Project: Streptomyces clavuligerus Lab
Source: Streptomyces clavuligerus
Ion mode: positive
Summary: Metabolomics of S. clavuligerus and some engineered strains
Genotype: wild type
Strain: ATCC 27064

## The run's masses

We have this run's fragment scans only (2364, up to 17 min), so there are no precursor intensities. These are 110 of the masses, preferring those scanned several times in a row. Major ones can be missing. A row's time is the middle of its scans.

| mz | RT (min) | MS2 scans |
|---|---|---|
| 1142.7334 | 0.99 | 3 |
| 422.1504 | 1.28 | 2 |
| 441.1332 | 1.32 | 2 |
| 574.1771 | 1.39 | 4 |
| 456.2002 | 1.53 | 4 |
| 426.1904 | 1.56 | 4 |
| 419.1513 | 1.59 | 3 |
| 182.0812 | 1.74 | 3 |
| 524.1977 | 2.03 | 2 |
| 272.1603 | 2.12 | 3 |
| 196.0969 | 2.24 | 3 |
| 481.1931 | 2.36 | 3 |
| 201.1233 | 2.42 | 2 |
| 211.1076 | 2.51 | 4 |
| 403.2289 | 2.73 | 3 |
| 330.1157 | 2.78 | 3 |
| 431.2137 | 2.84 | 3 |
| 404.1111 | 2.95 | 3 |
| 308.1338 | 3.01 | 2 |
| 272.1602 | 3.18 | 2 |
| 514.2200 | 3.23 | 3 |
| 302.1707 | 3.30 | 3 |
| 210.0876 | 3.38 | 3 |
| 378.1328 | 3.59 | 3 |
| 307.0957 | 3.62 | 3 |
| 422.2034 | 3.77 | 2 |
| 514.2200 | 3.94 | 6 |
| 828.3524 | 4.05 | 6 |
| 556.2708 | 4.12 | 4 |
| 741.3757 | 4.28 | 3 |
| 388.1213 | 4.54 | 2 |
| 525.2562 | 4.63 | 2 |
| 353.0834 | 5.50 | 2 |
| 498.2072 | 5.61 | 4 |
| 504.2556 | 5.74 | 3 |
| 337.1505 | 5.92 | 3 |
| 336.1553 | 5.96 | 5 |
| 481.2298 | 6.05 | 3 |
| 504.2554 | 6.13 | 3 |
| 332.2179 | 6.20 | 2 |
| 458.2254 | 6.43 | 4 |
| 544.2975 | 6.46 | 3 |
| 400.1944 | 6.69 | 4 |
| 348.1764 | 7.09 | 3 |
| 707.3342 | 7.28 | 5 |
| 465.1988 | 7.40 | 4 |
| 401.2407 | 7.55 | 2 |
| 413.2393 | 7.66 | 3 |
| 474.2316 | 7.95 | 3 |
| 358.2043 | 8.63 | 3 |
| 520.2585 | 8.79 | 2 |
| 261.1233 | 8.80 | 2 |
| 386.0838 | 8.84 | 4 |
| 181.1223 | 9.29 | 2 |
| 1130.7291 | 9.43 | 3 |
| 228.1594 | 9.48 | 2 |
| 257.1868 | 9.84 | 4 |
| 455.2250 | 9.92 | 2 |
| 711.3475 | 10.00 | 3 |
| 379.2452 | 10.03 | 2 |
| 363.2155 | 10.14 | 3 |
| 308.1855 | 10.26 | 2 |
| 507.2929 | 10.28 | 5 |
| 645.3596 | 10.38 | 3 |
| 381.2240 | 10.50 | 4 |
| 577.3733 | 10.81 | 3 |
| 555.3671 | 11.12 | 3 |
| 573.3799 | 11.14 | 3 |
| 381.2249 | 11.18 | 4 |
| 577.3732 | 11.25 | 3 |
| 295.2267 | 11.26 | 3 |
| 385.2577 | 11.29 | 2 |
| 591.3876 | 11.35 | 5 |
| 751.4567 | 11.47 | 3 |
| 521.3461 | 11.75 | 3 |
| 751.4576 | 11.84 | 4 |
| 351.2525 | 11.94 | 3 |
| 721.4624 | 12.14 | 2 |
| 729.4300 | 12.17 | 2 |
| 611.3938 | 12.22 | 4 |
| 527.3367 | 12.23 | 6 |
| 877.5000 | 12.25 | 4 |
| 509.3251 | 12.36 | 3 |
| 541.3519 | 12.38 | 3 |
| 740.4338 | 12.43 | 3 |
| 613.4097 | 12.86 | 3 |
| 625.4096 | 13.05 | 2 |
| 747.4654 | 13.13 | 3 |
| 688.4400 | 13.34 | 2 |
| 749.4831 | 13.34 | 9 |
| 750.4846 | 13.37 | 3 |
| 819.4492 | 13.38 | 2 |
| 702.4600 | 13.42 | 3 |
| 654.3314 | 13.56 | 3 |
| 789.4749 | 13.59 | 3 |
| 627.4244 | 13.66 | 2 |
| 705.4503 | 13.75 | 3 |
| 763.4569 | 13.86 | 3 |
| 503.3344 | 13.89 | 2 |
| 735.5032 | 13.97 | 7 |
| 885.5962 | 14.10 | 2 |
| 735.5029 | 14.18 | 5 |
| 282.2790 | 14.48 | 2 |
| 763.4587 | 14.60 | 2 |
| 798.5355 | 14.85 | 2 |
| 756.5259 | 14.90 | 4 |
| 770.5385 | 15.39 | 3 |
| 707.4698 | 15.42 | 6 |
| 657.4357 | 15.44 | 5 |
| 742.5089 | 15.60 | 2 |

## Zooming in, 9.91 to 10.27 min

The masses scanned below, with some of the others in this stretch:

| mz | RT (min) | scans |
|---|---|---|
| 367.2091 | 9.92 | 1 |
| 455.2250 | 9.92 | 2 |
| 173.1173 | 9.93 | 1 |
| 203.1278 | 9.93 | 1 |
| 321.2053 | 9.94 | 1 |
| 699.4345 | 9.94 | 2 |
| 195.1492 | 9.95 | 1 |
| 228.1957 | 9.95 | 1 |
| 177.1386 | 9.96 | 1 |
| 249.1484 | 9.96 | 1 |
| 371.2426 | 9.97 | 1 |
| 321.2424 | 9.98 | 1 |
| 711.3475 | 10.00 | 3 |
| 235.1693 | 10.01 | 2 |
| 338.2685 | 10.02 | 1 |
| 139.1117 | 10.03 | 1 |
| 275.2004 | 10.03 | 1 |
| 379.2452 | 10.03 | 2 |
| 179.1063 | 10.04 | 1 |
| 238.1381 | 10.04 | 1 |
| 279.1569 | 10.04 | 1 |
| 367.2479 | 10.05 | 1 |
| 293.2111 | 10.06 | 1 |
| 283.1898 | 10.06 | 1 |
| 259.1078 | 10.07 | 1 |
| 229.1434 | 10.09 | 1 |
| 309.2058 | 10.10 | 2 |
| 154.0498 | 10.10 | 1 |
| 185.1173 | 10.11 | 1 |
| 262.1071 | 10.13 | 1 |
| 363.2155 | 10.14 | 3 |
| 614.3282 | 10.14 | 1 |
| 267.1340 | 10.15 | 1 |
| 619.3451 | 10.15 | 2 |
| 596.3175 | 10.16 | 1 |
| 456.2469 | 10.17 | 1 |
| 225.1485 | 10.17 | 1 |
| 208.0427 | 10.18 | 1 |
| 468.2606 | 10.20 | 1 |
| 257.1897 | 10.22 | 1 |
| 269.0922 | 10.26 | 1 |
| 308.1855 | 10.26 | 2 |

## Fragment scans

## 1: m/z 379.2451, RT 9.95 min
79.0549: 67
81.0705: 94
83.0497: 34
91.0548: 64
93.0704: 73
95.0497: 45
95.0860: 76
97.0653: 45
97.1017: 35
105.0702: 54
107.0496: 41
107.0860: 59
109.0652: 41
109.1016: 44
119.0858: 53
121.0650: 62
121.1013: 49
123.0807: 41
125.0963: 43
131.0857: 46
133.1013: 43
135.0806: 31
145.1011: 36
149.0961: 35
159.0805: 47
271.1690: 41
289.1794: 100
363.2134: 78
Small ions: 149.0961 C10H13O+, 145.1011 C11H13+, 135.0806 C9H11O+, 133.1013 C10H13+, 131.0857 C10H11+, 125.0963 C8H13O+, 123.0807 C8H11O+, 121.1013 C9H13+, 121.0650 C8H9O+, 119.0858 C9H11+, 109.1016 C8H13+, 109.0652 C7H9O+, 107.0860 C8H11+, 107.0496 C7H7O+, 105.0702 C8H9+, 97.1017 C7H13+, 97.0653 C6H9O+, 95.0860 C7H11+, 95.0497 C6H7O+, 93.0704 C7H9+, 91.0548 C7H7+.

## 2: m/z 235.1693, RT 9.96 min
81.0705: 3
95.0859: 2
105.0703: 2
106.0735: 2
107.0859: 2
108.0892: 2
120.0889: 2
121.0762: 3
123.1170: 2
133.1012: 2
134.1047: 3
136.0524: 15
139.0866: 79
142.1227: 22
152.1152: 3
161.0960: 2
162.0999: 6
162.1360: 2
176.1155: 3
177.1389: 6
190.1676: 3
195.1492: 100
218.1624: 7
C15H23O2+; most likely C15H22O2 as [M+H]+. No structure assigned. Much of the strong signal is not assigned to this ion.

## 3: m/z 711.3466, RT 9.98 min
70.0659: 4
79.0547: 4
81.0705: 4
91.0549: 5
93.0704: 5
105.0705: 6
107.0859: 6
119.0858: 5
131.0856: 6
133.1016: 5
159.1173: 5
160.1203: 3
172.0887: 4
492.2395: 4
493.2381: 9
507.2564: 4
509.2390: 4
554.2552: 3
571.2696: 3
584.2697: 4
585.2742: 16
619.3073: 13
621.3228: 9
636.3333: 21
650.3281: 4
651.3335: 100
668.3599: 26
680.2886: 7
Small ions: 159.1173 C12H15+, 133.1016 C10H13+, 131.0856 C10H11+, 107.0859 C8H11+, 105.0705 C8H9+.

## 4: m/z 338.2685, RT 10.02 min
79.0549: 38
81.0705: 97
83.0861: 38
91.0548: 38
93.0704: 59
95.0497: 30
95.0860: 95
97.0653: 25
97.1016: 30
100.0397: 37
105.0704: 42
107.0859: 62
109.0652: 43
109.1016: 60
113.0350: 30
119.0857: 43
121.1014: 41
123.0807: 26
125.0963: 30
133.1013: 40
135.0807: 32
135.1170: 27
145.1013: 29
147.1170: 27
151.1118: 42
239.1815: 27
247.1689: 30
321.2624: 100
Ion formula C20H36NO3+; adduct and structure open. Confidence 1.00.
Annotated peaks: 79.0549 C6H7+; 81.0705 C6H9+; 83.0861 C6H11+; 91.0548 C7H7+; 93.0704 C7H9+; 95.0497 C6H7O+; 95.0860 C7H11+; 97.0653 C6H9O+; 97.1016 C7H13+; 105.0704 C8H9+; 107.0859 C8H11+; 109.0652 C7H9O+; 109.1016 C8H13+; 119.0857 C9H11+; 121.1014 C9H13+; 123.0807 C8H11O+; 125.0963 C8H13O+; 133.1013 C10H13+; 135.0807 C9H11O+; 135.1170 C10H15+; 145.1013 C11H13+; 147.1170 C11H15+; 151.1118 C10H15O+

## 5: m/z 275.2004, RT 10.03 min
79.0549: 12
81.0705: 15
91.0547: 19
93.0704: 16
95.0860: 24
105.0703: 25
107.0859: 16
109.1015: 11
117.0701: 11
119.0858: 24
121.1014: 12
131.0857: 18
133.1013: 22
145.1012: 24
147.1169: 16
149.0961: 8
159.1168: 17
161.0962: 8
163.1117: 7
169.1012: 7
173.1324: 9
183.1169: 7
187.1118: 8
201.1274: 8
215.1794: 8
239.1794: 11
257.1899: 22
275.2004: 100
Ion formula C18H27O2+; adduct and structure open. Confidence 1.00.
Annotated peaks: 79.0549 C6H7+; 81.0705 C6H9+; 91.0547 C7H7+; 93.0704 C7H9+; 95.0860 C7H11+; 105.0703 C8H9+; 107.0859 C8H11+; 109.1015 C8H13+; 117.0701 C9H9+; 119.0858 C9H11+; 121.1014 C9H13+; 131.0857 C10H11+; 133.1013 C10H13+; 145.1012 C11H13+; 147.1169 C11H15+; 149.0961 C10H13O+; 159.1168 C12H15+; 161.0962 C11H13O+; 163.1117 C11H15O+; 173.1324 C13H17+; 187.1118 C13H15O+; 201.1274 C14H17O+; 215.1794 C16H23+; 239.1794 C18H23+; 257.1899 C18H25O+; 275.2004 precursor

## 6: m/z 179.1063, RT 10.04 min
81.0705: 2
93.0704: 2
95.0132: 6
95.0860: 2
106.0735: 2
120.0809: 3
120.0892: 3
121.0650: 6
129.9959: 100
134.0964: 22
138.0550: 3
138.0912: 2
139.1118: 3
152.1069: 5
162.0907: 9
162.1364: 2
C11H15O2+; most likely C11H14O2 as [M+H]+. No structure assigned. Much of the strong signal is not assigned to this ion.

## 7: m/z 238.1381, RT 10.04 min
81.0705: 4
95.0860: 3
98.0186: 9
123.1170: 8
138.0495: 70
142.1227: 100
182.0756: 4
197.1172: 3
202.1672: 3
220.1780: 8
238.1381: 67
Small ions: 123.1170 C9H15+.

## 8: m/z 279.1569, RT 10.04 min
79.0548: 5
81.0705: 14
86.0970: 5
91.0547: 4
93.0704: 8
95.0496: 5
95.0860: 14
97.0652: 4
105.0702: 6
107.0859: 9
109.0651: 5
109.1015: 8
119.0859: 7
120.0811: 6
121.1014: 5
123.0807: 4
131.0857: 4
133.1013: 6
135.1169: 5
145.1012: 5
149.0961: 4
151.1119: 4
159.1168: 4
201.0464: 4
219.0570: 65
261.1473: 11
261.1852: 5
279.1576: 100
C14H24NaO4+; most likely C14H24O4 as [M+Na]+. No structure assigned. Confidence 0.80.
Annotated peaks: 79.0548 C6H7+; 81.0705 C6H9+; 91.0547 C7H7+; 93.0704 C7H9+; 95.0496 C6H7O+; 95.0860 C7H11+; 97.0652 C6H9O+; 105.0702 C8H9+; 107.0859 C8H11+; 109.0651 C7H9O+; 109.1015 C8H13+; 119.0859 C9H11+; 121.1014 C9H13+; 123.0807 C8H11O+; 131.0857 C10H11+; 133.1013 C10H13+; 135.1169 C10H15+; 145.1012 C11H13+; 149.0961 C10H13O+; 151.1119 C10H15O+; 159.1168 C12H15+; 261.1473 C14H22NaO3+; 279.1576 precursor

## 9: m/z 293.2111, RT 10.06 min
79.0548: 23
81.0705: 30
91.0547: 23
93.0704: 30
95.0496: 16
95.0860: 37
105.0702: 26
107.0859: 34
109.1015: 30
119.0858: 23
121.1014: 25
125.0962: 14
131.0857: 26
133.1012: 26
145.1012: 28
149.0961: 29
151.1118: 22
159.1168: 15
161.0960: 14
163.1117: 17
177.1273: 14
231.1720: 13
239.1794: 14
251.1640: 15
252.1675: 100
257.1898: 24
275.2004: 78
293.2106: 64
Ion formula C18H29O3+; adduct and structure open. Confidence 1.00.
Annotated peaks: 79.0548 C6H7+; 81.0705 C6H9+; 91.0547 C7H7+; 93.0704 C7H9+; 95.0496 C6H7O+; 95.0860 C7H11+; 105.0702 C8H9+; 107.0859 C8H11+; 109.1015 C8H13+; 119.0858 C9H11+; 121.1014 C9H13+; 125.0962 C8H13O+; 131.0857 C10H11+; 133.1012 C10H13+; 145.1012 C11H13+; 149.0961 C10H13O+; 151.1118 C10H15O+; 159.1168 C12H15+; 161.0960 C11H13O+; 163.1117 C11H15O+; 177.1273 C12H17O+; 239.1794 C18H23+; 251.1640 C15H23O3+; 257.1898 C18H25O+; 275.2004 C18H27O2+; 293.2106 precursor

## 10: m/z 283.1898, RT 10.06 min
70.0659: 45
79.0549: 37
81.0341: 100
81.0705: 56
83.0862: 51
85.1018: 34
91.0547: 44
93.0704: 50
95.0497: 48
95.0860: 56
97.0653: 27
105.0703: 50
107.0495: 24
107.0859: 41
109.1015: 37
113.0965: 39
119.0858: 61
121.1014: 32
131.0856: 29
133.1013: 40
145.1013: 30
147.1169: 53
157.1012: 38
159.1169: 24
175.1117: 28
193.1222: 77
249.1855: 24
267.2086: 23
Small ions: 147.1169 C11H15+, 133.1013 C10H13+, 121.1014 C9H13+, 119.0858 C9H11+, 113.0965 C7H13O+, 109.1015 C8H13+, 107.0859 C8H11+, 107.0495 C7H7O+, 105.0703 C8H9+, 97.0653 C6H9O+, 95.0860 C7H11+, 95.0497 C6H7O+, 93.0704 C7H9+, 91.0547 C7H7+, 85.1018 C6H13+.

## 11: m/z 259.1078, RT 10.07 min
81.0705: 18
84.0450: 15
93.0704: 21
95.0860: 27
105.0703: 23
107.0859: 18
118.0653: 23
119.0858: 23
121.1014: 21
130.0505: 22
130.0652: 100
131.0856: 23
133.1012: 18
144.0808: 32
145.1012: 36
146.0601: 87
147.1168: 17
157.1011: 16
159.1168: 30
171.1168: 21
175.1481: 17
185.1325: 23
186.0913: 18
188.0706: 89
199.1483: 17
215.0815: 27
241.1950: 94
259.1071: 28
C14H15N2O3+; most likely C14H14N2O3 as [M+H]+. No structure assigned. Confidence 0.93.
Annotated peaks: 81.0705 C6H9+; 84.0450 C4H6NO+; 93.0704 C7H9+; 95.0860 C7H11+; 105.0703 C8H9+; 107.0859 C8H11+; 118.0653 C8H8N+; 119.0858 C9H11+; 130.0505 C5H8NO3+; 130.0652 C9H8N+; 131.0856 C10H11+; 133.1012 C10H13+; 144.0808 C10H10N+; 145.1012 C11H13+; 146.0601 C9H8NO+; 147.1168 C11H15+; 157.1011 C12H13+; 159.1168 C12H15+; 171.1168 C13H15+; 186.0913 C12H12NO+; 188.0706 C11H10NO2+; 215.0815 C12H11N2O2+; 259.1071 precursor

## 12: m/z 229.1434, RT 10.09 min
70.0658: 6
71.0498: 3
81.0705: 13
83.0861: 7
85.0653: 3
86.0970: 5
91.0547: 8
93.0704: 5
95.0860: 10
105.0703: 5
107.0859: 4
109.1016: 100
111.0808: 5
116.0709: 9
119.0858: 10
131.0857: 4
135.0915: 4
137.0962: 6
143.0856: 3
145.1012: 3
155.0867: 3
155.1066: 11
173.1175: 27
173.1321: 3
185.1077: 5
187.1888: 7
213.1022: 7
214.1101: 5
C12H21O4+; most likely C12H20O4 as [M+H]+. No structure assigned. Confidence 0.88.
Annotated peaks: 81.0705 C6H9+; 83.0861 C6H11+; 91.0547 C7H7+; 93.0704 C7H9+; 95.0860 C7H11+; 105.0703 C8H9+; 109.1016 C8H13+; 111.0808 C7H11O+; 119.0858 C9H11+; 131.0857 C10H11+; 137.0962 C9H13O+; 155.1066 C9H15O2+; 173.1175 C9H17O3+

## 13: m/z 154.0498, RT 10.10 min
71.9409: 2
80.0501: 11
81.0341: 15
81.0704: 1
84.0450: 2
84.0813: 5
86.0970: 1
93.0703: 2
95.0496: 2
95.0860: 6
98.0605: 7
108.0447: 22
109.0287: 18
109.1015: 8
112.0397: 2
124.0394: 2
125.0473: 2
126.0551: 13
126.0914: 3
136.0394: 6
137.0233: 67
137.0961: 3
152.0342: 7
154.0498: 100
Ion formula C7H8NO3+; adduct and structure open. Confidence 1.00.
Annotated peaks: 80.0501 C5H6N+; 81.0341 C5H5O+; 98.0605 C5H8NO+; 108.0447 C6H6NO+; 109.0287 C6H5O2+; 126.0551 C6H8NO2+; 136.0394 C7H6NO2+; 137.0233 C7H5O3+; 154.0498 precursor

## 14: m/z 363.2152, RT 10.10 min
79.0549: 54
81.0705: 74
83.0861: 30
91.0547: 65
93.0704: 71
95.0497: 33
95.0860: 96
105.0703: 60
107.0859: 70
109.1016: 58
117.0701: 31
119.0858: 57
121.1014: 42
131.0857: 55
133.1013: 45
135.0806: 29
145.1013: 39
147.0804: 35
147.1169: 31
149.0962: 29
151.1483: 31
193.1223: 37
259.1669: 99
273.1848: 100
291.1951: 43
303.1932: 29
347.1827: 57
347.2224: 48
Tentative composition C21H31O5+. Confidence 0.80.
Annotated peaks: 79.0549 C6H7+; 81.0705 C6H9+; 83.0861 C6H11+; 91.0547 C7H7+; 93.0704 C7H9+; 95.0497 C6H7O+; 95.0860 C7H11+; 105.0703 C8H9+; 107.0859 C8H11+; 109.1016 C8H13+; 117.0701 C9H9+; 119.0858 C9H11+; 121.1014 C9H13+; 131.0857 C10H11+; 133.1013 C10H13+; 135.0806 C9H11O+; 145.1013 C11H13+; 147.0804 C10H11O+; 147.1169 C11H15+; 149.0962 C10H13O+; 151.1483 C11H19+; 193.1223 C12H17O2+; 273.1848 C18H25O2+; 291.1951 C18H27O3+

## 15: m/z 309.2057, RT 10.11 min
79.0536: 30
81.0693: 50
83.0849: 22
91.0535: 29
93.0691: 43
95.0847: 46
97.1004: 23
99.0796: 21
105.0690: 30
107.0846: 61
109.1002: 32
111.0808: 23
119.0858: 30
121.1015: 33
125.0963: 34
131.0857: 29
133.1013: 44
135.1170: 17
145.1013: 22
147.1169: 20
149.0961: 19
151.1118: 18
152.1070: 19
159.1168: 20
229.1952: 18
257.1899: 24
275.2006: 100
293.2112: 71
Ion formula C18H29O4+; adduct and structure open. Confidence 0.99.
Annotated peaks: 79.0536 C6H7+; 81.0693 C6H9+; 83.0849 C6H11+; 91.0535 C7H7+; 93.0691 C7H9+; 95.0847 C7H11+; 97.1004 C7H13+; 99.0796 C6H11O+; 111.0808 C7H11O+; 119.0858 C9H11+; 121.1015 C9H13+; 125.0963 C8H13O+; 131.0857 C10H11+; 133.1013 C10H13+; 135.1170 C10H15+; 145.1013 C11H13+; 147.1169 C11H15+; 149.0961 C10H13O+; 151.1118 C10H15O+; 159.1168 C12H15+; 229.1952 C17H25+

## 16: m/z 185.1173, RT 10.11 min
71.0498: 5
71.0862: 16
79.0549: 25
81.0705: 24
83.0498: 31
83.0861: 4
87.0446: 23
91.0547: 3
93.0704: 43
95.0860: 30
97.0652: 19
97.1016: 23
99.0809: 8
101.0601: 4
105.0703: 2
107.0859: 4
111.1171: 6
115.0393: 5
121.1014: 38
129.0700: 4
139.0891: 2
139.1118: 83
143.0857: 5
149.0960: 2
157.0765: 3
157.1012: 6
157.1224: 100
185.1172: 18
Ion formula C10H17O3+; adduct and structure open. Confidence 1.00.
Annotated peaks: 71.0498 C4H7O+; 71.0862 C5H11+; 79.0549 C6H7+; 81.0705 C6H9+; 83.0498 C5H7O+; 87.0446 C4H7O2+; 93.0704 C7H9+; 95.0860 C7H11+; 97.0652 C6H9O+; 97.1016 C7H13+; 99.0809 C6H11O+; 107.0859 C8H11+; 111.1171 C8H15+; 115.0393 C5H7O3+; 121.1014 C9H13+; 139.1118 C9H15O+; 157.1224 C9H17O2+; 185.1172 precursor

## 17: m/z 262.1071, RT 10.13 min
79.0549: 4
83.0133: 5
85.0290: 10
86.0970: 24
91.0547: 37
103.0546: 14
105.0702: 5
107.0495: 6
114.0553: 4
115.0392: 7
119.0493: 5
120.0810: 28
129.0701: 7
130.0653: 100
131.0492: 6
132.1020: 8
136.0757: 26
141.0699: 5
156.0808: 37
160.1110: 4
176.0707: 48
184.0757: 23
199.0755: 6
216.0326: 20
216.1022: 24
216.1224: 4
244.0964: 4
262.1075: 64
Ion formula C14H16NO4+; adduct and structure open. Confidence 0.94.
Annotated peaks: 79.0549 C6H7+; 83.0133 C4H3O2+; 85.0290 C4H5O2+; 91.0547 C7H7+; 103.0546 C8H7+; 105.0702 C8H9+; 107.0495 C7H7O+; 114.0553 C5H8NO2+; 115.0392 C5H7O3+; 119.0493 C8H7O+; 120.0810 C8H10N+; 129.0701 C10H9+; 130.0653 C9H8N+; 131.0492 C9H7O+; 136.0757 C8H10NO+; 141.0699 C11H9+; 156.0808 C11H10N+; 176.0707 C10H10NO2+; 184.0757 C12H10NO+; 199.0755 C13H11O2+; 216.1022 C13H14NO2+; 244.0964 C14H14NO3+; 262.1075 precursor

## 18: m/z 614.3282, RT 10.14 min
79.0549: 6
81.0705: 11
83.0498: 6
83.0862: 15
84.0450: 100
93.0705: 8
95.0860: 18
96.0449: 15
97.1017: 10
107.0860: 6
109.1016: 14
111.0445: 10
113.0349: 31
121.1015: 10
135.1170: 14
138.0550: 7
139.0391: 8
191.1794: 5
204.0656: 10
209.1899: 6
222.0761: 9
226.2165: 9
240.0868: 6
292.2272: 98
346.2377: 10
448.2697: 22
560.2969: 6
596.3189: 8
Tentative composition C29H48N3O11+. Confidence 0.56.
Annotated peaks: 79.0549 C6H7+; 81.0705 C6H9+; 83.0498 C5H7O+; 83.0862 C6H11+; 84.0450 C4H6NO+; 93.0705 C7H9+; 95.0860 C7H11+; 96.0449 C5H6NO+; 97.1017 C7H13+; 107.0860 C8H11+; 109.1016 C8H13+; 111.0445 C6H7O2+; 113.0349 C4H5N2O2+; 121.1015 C9H13+; 135.1170 C10H15+; 138.0550 C7H8NO2+; 139.0391 C7H7O3+; 191.1794 C14H23+; 204.0656 C11H10NO3+; 209.1899 C14H25O+; 222.0761 C11H12NO4+; 226.2165 C14H28NO+; 240.0868 C11H14NO5+; 292.2272 C18H30NO2+; 346.2377 C21H32NO3+; 448.2697 C25H38NO6+; 560.2969 C29H42N3O8+; 596.3189 C29H46N3O10+

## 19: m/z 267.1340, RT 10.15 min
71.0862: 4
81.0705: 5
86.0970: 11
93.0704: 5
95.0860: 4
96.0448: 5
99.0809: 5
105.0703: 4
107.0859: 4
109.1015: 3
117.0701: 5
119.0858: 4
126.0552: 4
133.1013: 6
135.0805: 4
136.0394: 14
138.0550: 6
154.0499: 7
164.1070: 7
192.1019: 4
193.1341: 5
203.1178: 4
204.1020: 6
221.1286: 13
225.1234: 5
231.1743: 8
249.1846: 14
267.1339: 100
Tentative composition C13H19N2O4+. This spectrum alone may not be enough to confirm it. Confidence 0.78.
Annotated peaks: 71.0862 C5H11+; 81.0705 C6H9+; 86.0970 C5H12N+; 93.0704 C7H9+; 95.0860 C7H11+; 96.0448 C5H6NO+; 99.0809 C6H11O+; 105.0703 C8H9+; 107.0859 C8H11+; 109.1015 C8H13+; 117.0701 C9H9+; 119.0858 C9H11+; 126.0552 C6H8NO2+; 133.1013 C10H13+; 135.0805 C9H11O+; 136.0394 C7H6NO2+; 138.0550 C7H8NO2+; 154.0499 C7H8NO3+; 164.1070 C10H14NO+; 192.1019 C11H14NO2+; 193.1341 C11H17N2O+; 203.1178 C12H15N2O+; 204.1020 C12H14NO2+; 221.1286 C12H17N2O2+; 225.1234 C11H17N2O3+; 267.1339 precursor

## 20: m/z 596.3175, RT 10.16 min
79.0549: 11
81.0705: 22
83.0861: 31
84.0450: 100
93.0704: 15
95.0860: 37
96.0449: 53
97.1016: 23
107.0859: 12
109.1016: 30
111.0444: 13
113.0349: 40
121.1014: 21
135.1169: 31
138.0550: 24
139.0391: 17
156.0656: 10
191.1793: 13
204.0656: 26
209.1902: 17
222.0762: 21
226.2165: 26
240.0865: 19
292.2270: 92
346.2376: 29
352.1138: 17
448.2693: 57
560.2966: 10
Losses from the precursor: 2 H2O to 560.2966. Small ions: 156.0656 C7H10NO3+, 139.0391 C7H7O3+, 138.0550 C7H8NO2+, 135.1169 C10H15+, 121.1014 C9H13+, 113.0349 C4H5N2O2+, 111.0444 C6H7O2+, 109.1016 C8H13+, 107.0859 C8H11+, 97.1016 C7H13+, 96.0449 C5H6NO+, 95.0860 C7H11+, 93.0704 C7H9+.

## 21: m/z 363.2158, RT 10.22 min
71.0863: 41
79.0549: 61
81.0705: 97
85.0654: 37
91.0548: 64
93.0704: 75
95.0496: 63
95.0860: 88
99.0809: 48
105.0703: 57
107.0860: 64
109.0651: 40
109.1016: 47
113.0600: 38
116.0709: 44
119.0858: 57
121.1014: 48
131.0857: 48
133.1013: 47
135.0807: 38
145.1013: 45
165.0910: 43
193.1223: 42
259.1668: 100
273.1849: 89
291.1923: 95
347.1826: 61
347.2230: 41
Small ions: 145.1013 C11H13+, 135.0807 C9H11O+, 133.1013 C10H13+, 131.0857 C10H11+, 121.1014 C9H13+, 119.0858 C9H11+, 116.0709 C5H10NO2+, 113.0600 C6H9O2+, 109.1016 C8H13+, 109.0651 C7H9O+, 107.0860 C8H11+, 105.0703 C8H9+, 99.0809 C6H11O+, 95.0860 C7H11+, 95.0496 C6H7O+, 93.0704 C7H9+, 91.0548 C7H7+.

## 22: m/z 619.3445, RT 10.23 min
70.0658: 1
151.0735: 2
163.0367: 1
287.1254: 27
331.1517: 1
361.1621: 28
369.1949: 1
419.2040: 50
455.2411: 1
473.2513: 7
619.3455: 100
C32H52NaO10+; most likely C32H52O10 as [M+Na]+. No structure assigned. Confidence 0.90.
Annotated peaks: 151.0735 C7H12NaO2+; 287.1254 C15H20NaO4+; 361.1621 C18H26NaO6+; 419.2040 C21H32NaO7+; 473.2513 C25H38NaO7+; 619.3455 precursor

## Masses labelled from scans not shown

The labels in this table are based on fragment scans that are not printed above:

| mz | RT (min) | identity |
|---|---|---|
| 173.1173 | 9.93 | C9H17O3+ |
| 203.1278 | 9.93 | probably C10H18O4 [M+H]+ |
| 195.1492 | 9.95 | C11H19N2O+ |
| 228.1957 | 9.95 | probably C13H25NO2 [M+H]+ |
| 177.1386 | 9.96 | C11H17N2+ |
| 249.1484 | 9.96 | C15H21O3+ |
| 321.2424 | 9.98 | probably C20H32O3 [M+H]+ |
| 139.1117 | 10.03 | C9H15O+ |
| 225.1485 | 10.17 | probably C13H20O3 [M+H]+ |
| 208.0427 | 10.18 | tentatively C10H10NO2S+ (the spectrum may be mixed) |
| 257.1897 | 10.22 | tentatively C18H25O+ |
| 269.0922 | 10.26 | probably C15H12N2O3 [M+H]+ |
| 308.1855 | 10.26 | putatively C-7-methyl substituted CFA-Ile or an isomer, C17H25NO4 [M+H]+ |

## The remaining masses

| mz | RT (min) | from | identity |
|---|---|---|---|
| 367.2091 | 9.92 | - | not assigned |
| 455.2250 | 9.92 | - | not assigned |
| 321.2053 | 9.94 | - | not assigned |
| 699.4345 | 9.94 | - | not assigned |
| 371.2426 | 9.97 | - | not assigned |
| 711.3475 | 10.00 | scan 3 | not assigned |
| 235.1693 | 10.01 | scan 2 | probably C15H22O2 [M+H]+ (the spectrum may be mixed) |
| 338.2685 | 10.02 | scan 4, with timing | probably [M+NH4]+ of the molecule that gives 321.2424 (C20H32O3) |
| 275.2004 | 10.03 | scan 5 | C18H27O2+ |
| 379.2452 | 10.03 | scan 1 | not assigned |
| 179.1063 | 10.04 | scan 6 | probably C11H14O2 [M+H]+ (the spectrum may be mixed) |
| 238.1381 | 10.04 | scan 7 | not assigned |
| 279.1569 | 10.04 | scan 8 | probably C14H24O4 [M+Na]+ |
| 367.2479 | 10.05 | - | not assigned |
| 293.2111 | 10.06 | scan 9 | C18H29O3+ |
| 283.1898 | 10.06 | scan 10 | not assigned |
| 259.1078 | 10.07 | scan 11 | probably C14H14N2O3 [M+H]+ |
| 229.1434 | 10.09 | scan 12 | probably C12H20O4 [M+H]+ |
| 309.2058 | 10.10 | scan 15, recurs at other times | C18H29O4+ (perhaps background, or a peak's tail) |
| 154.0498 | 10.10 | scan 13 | C7H8NO3+ |
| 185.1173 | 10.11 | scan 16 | C10H17O3+ |
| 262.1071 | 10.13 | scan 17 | C14H16NO4+ |
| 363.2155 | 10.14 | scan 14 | tentatively C21H31O5+ |
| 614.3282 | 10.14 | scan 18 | tentatively C29H48N3O11+ |
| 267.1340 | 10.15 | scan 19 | tentatively C13H19N2O4+ |
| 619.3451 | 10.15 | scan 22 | probably C32H52O10 [M+Na]+ |
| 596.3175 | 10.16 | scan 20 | not assigned |
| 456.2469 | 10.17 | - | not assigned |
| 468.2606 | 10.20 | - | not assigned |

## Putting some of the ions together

- At 9.98 min, 2 masses probably come from one molecule, C20H32O3: 321.2424 [M+H]+ and 338.2685 [M+NH4]+.